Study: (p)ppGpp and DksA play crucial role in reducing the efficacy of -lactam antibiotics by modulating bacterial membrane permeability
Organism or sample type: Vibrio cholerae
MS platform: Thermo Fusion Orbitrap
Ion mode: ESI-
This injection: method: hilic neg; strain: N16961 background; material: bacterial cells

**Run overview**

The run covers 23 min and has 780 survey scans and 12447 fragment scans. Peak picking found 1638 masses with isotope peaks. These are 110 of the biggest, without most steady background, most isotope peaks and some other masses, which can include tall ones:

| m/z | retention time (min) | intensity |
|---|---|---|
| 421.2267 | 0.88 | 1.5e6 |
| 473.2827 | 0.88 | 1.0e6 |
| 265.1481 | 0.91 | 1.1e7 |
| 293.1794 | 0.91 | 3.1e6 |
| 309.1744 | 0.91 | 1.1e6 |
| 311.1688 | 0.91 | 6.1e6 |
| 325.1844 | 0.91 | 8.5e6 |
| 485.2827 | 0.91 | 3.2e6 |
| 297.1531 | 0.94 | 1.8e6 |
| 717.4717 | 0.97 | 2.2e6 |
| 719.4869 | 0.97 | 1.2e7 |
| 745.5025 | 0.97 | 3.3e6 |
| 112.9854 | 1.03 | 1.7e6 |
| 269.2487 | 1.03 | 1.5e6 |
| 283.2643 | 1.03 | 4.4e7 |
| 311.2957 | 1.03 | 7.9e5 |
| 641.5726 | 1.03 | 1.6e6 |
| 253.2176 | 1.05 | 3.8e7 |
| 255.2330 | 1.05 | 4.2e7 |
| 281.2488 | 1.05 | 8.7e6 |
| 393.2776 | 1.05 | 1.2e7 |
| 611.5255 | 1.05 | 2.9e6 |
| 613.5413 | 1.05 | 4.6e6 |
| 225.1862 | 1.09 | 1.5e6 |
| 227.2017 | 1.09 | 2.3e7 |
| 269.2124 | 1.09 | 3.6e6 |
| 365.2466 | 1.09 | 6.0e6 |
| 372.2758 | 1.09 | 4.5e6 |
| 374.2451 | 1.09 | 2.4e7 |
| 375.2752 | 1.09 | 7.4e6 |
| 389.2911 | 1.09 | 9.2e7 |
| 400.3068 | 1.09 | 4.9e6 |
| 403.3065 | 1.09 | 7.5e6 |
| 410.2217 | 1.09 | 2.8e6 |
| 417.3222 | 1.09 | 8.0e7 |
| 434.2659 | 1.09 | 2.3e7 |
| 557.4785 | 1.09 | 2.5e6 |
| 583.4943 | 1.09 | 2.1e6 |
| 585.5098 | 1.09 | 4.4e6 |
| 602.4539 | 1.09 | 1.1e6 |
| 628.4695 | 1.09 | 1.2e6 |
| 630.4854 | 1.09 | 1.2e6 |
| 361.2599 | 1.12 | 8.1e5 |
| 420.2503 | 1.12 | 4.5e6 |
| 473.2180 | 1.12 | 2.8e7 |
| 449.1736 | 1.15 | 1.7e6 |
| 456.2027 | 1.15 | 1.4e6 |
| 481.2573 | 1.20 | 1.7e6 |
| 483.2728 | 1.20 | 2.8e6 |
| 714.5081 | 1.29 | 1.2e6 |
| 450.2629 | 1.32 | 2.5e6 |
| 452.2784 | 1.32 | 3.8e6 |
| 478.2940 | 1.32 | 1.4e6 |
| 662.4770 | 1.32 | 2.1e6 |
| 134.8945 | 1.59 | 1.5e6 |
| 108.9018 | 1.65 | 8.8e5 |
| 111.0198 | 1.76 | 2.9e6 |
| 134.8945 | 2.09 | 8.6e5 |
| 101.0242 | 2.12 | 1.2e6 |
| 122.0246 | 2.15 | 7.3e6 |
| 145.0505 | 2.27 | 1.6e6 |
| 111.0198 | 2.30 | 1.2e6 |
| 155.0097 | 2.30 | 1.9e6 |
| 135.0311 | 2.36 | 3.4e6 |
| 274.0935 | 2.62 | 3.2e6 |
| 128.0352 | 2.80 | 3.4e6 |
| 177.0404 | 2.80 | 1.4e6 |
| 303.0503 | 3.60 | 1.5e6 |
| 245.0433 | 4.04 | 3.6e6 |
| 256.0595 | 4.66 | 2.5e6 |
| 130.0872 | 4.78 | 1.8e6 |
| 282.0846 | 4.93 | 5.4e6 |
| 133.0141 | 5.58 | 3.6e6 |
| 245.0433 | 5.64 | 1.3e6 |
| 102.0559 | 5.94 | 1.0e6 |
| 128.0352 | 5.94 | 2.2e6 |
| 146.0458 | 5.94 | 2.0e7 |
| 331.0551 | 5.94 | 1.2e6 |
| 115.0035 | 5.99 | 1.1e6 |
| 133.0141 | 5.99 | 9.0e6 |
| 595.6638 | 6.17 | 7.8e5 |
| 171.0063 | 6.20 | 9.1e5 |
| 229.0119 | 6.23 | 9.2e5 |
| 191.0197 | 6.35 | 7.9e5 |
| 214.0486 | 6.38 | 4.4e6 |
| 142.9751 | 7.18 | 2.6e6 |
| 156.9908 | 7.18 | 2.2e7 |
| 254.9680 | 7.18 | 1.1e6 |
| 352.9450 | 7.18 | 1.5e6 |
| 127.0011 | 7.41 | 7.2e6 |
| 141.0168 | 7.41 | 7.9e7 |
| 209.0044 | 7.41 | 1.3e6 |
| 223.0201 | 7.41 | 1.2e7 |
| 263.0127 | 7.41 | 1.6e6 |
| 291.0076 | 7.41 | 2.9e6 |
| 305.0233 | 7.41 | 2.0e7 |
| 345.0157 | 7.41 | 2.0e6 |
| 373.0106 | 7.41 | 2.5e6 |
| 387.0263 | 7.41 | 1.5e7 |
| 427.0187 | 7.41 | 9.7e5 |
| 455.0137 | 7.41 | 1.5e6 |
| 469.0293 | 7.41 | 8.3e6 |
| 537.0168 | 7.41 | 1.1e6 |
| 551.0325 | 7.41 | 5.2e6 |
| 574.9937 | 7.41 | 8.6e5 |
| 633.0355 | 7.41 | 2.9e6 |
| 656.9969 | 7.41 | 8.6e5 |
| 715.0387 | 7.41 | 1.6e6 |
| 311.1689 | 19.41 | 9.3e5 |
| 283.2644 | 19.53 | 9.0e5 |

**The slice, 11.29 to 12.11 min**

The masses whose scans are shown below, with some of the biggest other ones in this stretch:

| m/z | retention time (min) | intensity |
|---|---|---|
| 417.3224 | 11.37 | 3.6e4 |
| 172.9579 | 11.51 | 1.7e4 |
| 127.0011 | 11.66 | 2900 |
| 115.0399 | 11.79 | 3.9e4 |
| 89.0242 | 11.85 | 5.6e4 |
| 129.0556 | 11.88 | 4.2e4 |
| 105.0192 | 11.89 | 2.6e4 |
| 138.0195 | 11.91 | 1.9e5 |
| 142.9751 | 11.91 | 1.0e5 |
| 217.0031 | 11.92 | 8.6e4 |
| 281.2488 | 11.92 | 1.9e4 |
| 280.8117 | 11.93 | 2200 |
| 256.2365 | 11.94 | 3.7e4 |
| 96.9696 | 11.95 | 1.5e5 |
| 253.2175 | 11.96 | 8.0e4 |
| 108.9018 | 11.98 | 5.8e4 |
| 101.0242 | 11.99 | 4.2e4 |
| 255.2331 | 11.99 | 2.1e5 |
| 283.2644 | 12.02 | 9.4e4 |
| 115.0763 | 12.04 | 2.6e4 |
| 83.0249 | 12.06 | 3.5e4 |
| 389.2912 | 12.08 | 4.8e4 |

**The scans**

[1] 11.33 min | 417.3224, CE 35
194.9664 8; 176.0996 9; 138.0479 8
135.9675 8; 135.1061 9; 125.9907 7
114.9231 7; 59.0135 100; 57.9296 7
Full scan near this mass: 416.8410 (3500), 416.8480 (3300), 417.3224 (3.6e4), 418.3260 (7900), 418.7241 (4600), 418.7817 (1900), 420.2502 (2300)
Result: Tentative composition C23H45O6-. Estimated probability 0.66.
Peak formulas, by exact mass:
- 59.0135 C2H3O2-

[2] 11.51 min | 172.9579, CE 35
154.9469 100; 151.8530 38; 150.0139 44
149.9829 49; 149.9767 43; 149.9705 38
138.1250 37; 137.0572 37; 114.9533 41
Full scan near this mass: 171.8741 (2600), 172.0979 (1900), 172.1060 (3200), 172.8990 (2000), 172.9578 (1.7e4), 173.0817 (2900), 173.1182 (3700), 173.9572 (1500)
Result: Likely inorganic or metal-containing ion. Estimated probability 0.65.

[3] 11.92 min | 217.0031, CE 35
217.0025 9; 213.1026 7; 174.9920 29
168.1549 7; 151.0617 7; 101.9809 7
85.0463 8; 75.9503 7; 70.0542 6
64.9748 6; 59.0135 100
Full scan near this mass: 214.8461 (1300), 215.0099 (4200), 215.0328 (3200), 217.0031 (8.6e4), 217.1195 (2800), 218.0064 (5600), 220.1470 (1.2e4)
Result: Ranked ion formulas (unconfirmed): C4H11O6P2-, score 0.14. Mass differences fit C2H2O to 174.9920.

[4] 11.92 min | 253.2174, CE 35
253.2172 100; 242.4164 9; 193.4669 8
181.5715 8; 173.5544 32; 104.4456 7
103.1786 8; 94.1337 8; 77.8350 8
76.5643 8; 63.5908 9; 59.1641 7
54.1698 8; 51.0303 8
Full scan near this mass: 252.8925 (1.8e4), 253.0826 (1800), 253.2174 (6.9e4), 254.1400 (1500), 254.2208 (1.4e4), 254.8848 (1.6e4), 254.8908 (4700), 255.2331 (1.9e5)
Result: Tentative composition C16H29O2-. This scan alone may not settle the call.

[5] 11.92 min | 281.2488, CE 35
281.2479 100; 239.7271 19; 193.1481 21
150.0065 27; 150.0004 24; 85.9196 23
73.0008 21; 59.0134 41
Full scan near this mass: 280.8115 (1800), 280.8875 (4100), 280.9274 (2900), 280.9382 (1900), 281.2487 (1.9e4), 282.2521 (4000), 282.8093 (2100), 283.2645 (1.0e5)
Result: Tentative composition C18H33O2-.

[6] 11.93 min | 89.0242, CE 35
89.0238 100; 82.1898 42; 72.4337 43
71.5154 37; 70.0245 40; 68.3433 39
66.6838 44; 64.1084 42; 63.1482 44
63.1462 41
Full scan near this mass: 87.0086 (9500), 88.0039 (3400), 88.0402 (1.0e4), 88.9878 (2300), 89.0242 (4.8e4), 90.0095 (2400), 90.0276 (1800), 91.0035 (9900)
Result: Tentative composition C3H5O3-. This scan alone may not settle the call. Much of the strong signal is not assigned to this ion.

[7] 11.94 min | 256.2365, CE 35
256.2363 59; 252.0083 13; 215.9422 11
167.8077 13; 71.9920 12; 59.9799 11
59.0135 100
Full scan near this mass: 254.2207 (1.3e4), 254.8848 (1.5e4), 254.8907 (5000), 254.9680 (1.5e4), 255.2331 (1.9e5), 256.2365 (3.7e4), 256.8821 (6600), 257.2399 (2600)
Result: C16H31O2-; most likely C16H32O2 as [M-H]-. No structure assigned. The selected precursor is its M+1 isotope peak. Estimated probability 0.73.

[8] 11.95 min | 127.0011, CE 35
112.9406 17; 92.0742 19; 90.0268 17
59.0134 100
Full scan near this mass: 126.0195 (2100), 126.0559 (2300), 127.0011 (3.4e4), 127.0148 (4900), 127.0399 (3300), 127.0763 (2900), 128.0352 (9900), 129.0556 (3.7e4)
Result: C3H4NaO4-; most likely C3H6O4 as [M+Na-2H]-. No structure assigned. This ion alone may not settle the call. Estimated probability 0.74.
Peak formulas, by exact mass:
- 59.0134 C2H3O2- loss of CHNaO2

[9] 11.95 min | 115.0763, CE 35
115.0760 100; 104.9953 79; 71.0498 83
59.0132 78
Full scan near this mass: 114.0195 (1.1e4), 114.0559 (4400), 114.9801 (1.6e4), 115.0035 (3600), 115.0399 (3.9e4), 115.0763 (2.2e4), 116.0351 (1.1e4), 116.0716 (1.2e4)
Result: C6H11O2-; most likely C6H12O2 as [M-H]-. No structure assigned. Estimated probability 0.75. The spectrum may be mixed.
Peak formulas, by exact mass:
- 59.0132 C2H3O2- loss of C4H8
- 71.0498 C4H7O- loss of C2H4O
- 115.0760 C6H11O2- (precursor)
Structure candidates for C6H12O2 [M-H]-, most likely first:
- 1-hydroxy-4-methylpentan-2-one, CC(C)CC(=O)CO: 9%
- 1-(2-methylpropoxy)ethenol, C=C(O)OCC(C)C: 5%
- Isobutyl acetate, CC(=O)OCC(C)C: 5%
- Butyl acetate, CCCCOC(C)=O: 4%
- other: 77%

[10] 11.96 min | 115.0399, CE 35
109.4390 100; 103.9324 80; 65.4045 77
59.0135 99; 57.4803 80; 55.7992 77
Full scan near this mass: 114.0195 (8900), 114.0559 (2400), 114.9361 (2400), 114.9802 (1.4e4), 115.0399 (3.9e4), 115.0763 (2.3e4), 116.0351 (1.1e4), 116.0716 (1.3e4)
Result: Ion formula C5H7O3-; adduct and structure open. This scan alone may not settle the call. Much of the strong signal is not assigned to this ion. The spectrum may be mixed.

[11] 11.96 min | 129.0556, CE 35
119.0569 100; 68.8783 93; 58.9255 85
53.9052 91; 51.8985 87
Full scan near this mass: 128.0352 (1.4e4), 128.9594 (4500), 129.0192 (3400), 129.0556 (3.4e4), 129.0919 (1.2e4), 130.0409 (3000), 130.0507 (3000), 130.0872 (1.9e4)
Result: Ion formula C6H9O3-; adduct and structure open. This scan alone may not settle the call. Much of the strong signal is not assigned to this ion.

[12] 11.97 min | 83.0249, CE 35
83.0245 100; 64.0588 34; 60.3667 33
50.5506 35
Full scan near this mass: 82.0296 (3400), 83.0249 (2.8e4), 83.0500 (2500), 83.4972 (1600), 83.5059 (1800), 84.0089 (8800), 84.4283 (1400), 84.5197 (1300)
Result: Tentative composition C3H3N2O-. This scan alone may not settle the call. Much of the strong signal is not assigned to this ion.

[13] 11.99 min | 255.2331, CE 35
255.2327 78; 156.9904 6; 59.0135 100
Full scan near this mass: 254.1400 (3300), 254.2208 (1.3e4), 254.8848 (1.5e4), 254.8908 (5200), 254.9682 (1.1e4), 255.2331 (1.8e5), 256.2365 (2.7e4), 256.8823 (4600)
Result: Ion formula C16H31O2-; adduct and structure open. This scan alone may not settle the call. Estimated probability 0.98.
Peak formulas, by exact mass:
- 59.0135 C2H3O2-
- 255.2327 C16H31O2- (precursor)
Structure candidates for C16H32O2 [M-H]-, most likely first:
- Tetradecyl acetate, CCCCCCCCCCCCCCOC(C)=O: 22%
- tetradecan-2-yl acetate, CCCCCCCCCCCCC(C)OC(C)=O: 4%
- other: 74%

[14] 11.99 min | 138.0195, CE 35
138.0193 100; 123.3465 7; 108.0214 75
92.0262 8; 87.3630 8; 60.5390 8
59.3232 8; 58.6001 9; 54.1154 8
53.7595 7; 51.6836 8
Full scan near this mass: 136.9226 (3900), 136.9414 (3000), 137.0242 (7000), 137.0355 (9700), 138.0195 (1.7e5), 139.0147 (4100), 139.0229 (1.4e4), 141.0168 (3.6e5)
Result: Tentatively 4-Nitrophenol, O=[N+]([O-])c1ccc(O)cc1 (C6H5NO3, [M-H]-).

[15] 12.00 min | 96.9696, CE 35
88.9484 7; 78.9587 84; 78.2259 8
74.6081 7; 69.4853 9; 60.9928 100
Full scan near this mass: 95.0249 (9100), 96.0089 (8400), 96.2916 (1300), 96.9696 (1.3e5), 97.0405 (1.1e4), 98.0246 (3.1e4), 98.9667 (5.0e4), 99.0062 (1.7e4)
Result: CH2ClO3-; most likely CH3ClO3 as [M-H]-. No structure assigned. This scan alone may not settle the call. Estimated probability 0.78.
Peak formulas, by exact mass:
- 60.9928 CHO3- loss of HCl
- 78.9587 CClO2- loss of H2O
Structure candidates, most likely first:
- chloromethanetriol, OC(O)(O)Cl as [M-H]-: 23%
- Carbonic acid, O=C(O)O as [M+Cl]-: 6%
- other: 71%

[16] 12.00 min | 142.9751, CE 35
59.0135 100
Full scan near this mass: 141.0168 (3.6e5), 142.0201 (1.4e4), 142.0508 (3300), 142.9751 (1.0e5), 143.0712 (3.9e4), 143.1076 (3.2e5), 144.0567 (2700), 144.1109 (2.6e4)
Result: Tentative composition C2H4ClO5-. This ion alone may not settle the call. Estimated probability 0.67. The spectrum may be mixed.

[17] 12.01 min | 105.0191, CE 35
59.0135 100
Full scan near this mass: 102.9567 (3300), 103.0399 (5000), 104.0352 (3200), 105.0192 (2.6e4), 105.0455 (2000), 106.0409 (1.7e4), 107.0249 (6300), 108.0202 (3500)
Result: Tentative composition C3H5O4-. Estimated probability 0.68.
Peak formulas, by exact mass:
- 59.0135 C2H3O2- loss of CH2O2

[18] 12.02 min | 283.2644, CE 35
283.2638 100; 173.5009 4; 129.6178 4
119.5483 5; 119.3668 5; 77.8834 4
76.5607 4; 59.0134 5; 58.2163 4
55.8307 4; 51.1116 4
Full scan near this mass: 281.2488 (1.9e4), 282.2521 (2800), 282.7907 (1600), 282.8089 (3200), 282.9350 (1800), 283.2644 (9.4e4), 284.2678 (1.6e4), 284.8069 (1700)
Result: Ion formula C18H35O2-; adduct and structure open. This scan alone may not settle the call.

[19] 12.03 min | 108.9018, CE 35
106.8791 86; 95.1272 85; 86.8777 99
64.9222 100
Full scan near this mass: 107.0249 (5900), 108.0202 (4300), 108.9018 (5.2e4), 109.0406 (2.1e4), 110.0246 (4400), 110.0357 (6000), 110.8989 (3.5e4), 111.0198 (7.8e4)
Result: Likely inorganic or metal-containing ion. Estimated probability 0.65.

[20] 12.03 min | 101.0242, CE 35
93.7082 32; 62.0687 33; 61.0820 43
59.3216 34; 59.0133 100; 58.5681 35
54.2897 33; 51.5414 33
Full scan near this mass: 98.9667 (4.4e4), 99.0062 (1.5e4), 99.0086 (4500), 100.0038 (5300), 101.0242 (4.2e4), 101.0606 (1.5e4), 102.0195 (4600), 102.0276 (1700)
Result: Tentative composition C4H5O3-. Much of the strong signal is not assigned to this ion.

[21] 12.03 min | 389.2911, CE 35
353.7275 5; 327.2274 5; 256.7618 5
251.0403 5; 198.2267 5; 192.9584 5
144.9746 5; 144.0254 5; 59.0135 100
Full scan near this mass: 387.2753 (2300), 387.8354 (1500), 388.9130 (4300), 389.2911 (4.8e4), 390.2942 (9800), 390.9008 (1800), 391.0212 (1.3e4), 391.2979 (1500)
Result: Tentative composition C21H41O6-. Estimated probability 0.86.
Peak formulas, by exact mass:
- 59.0135 C2H3O2-

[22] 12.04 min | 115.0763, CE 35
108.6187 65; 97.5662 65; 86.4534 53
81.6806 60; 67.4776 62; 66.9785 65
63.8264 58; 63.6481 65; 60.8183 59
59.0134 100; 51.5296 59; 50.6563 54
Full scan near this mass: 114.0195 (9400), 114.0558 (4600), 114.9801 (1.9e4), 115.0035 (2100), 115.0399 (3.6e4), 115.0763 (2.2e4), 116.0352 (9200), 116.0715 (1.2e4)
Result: Tentative composition C6H11O2-. This scan alone may not settle the call. Much of the strong signal is not assigned to this ion. The spectrum may be mixed.

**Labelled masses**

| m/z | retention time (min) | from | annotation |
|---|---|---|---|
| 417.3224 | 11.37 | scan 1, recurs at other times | tentatively C23H45O6- (perhaps background, or a peak's tail) |
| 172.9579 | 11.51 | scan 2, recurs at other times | probably an inorganic or metal-containing ion (perhaps background, or a peak's tail) |
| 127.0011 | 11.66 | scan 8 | probably C3H6O4 [M+Na-2H]- |
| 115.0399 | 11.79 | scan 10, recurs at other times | probably C5H7O3- (the spectrum may be mixed) (perhaps background, or a peak's tail) |
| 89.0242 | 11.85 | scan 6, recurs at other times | tentatively C3H5O3- (the spectrum may be mixed) (perhaps background, or a peak's tail) |
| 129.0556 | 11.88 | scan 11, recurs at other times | probably C6H9O3- (the spectrum may be mixed) (perhaps background, or a peak's tail) |
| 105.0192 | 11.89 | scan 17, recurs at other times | tentatively C3H5O4- (perhaps background, or a peak's tail) |
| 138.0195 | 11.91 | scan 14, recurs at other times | tentatively 4-Nitrophenol, C6H5NO3 [M-H]-, usually a lab contaminant (perhaps background, or a peak's tail) |
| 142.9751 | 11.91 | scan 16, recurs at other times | tentatively C2H4ClO5- (the spectrum may be mixed) (perhaps background, or a peak's tail) |
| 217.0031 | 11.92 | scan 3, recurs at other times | unlabelled (perhaps background, or a peak's tail) |
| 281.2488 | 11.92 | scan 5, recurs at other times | tentatively C18H33O2- (perhaps background, or a peak's tail) |
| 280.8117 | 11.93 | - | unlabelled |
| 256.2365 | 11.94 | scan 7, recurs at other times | perhaps an isotope peak of C16H31O2- (perhaps background, or a peak's tail) |
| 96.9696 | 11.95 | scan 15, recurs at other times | probably CH3ClO3 [M-H]- (perhaps background, or a peak's tail) |
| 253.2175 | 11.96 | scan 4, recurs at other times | tentatively C16H29O2- (perhaps background, or a peak's tail) |
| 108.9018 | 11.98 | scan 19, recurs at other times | probably an inorganic or metal-containing ion (perhaps background, or a peak's tail) |
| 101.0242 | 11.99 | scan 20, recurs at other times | tentatively C4H5O3- (the spectrum may be mixed) (perhaps background, or a peak's tail) |
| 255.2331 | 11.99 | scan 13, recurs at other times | probably C16H31O2- (perhaps background, or a peak's tail) |
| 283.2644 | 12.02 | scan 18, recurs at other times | probably C18H35O2- (perhaps background, or a peak's tail) |
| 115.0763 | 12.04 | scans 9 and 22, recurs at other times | probably C6H12O2 [M-H]- (the spectrum may be mixed) (perhaps background, or a peak's tail) |
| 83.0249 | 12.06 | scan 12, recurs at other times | tentatively C3H3N2O- (the spectrum may be mixed) (perhaps background, or a peak's tail) |
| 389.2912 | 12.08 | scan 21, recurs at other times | tentatively C21H41O6- (perhaps background, or a peak's tail) |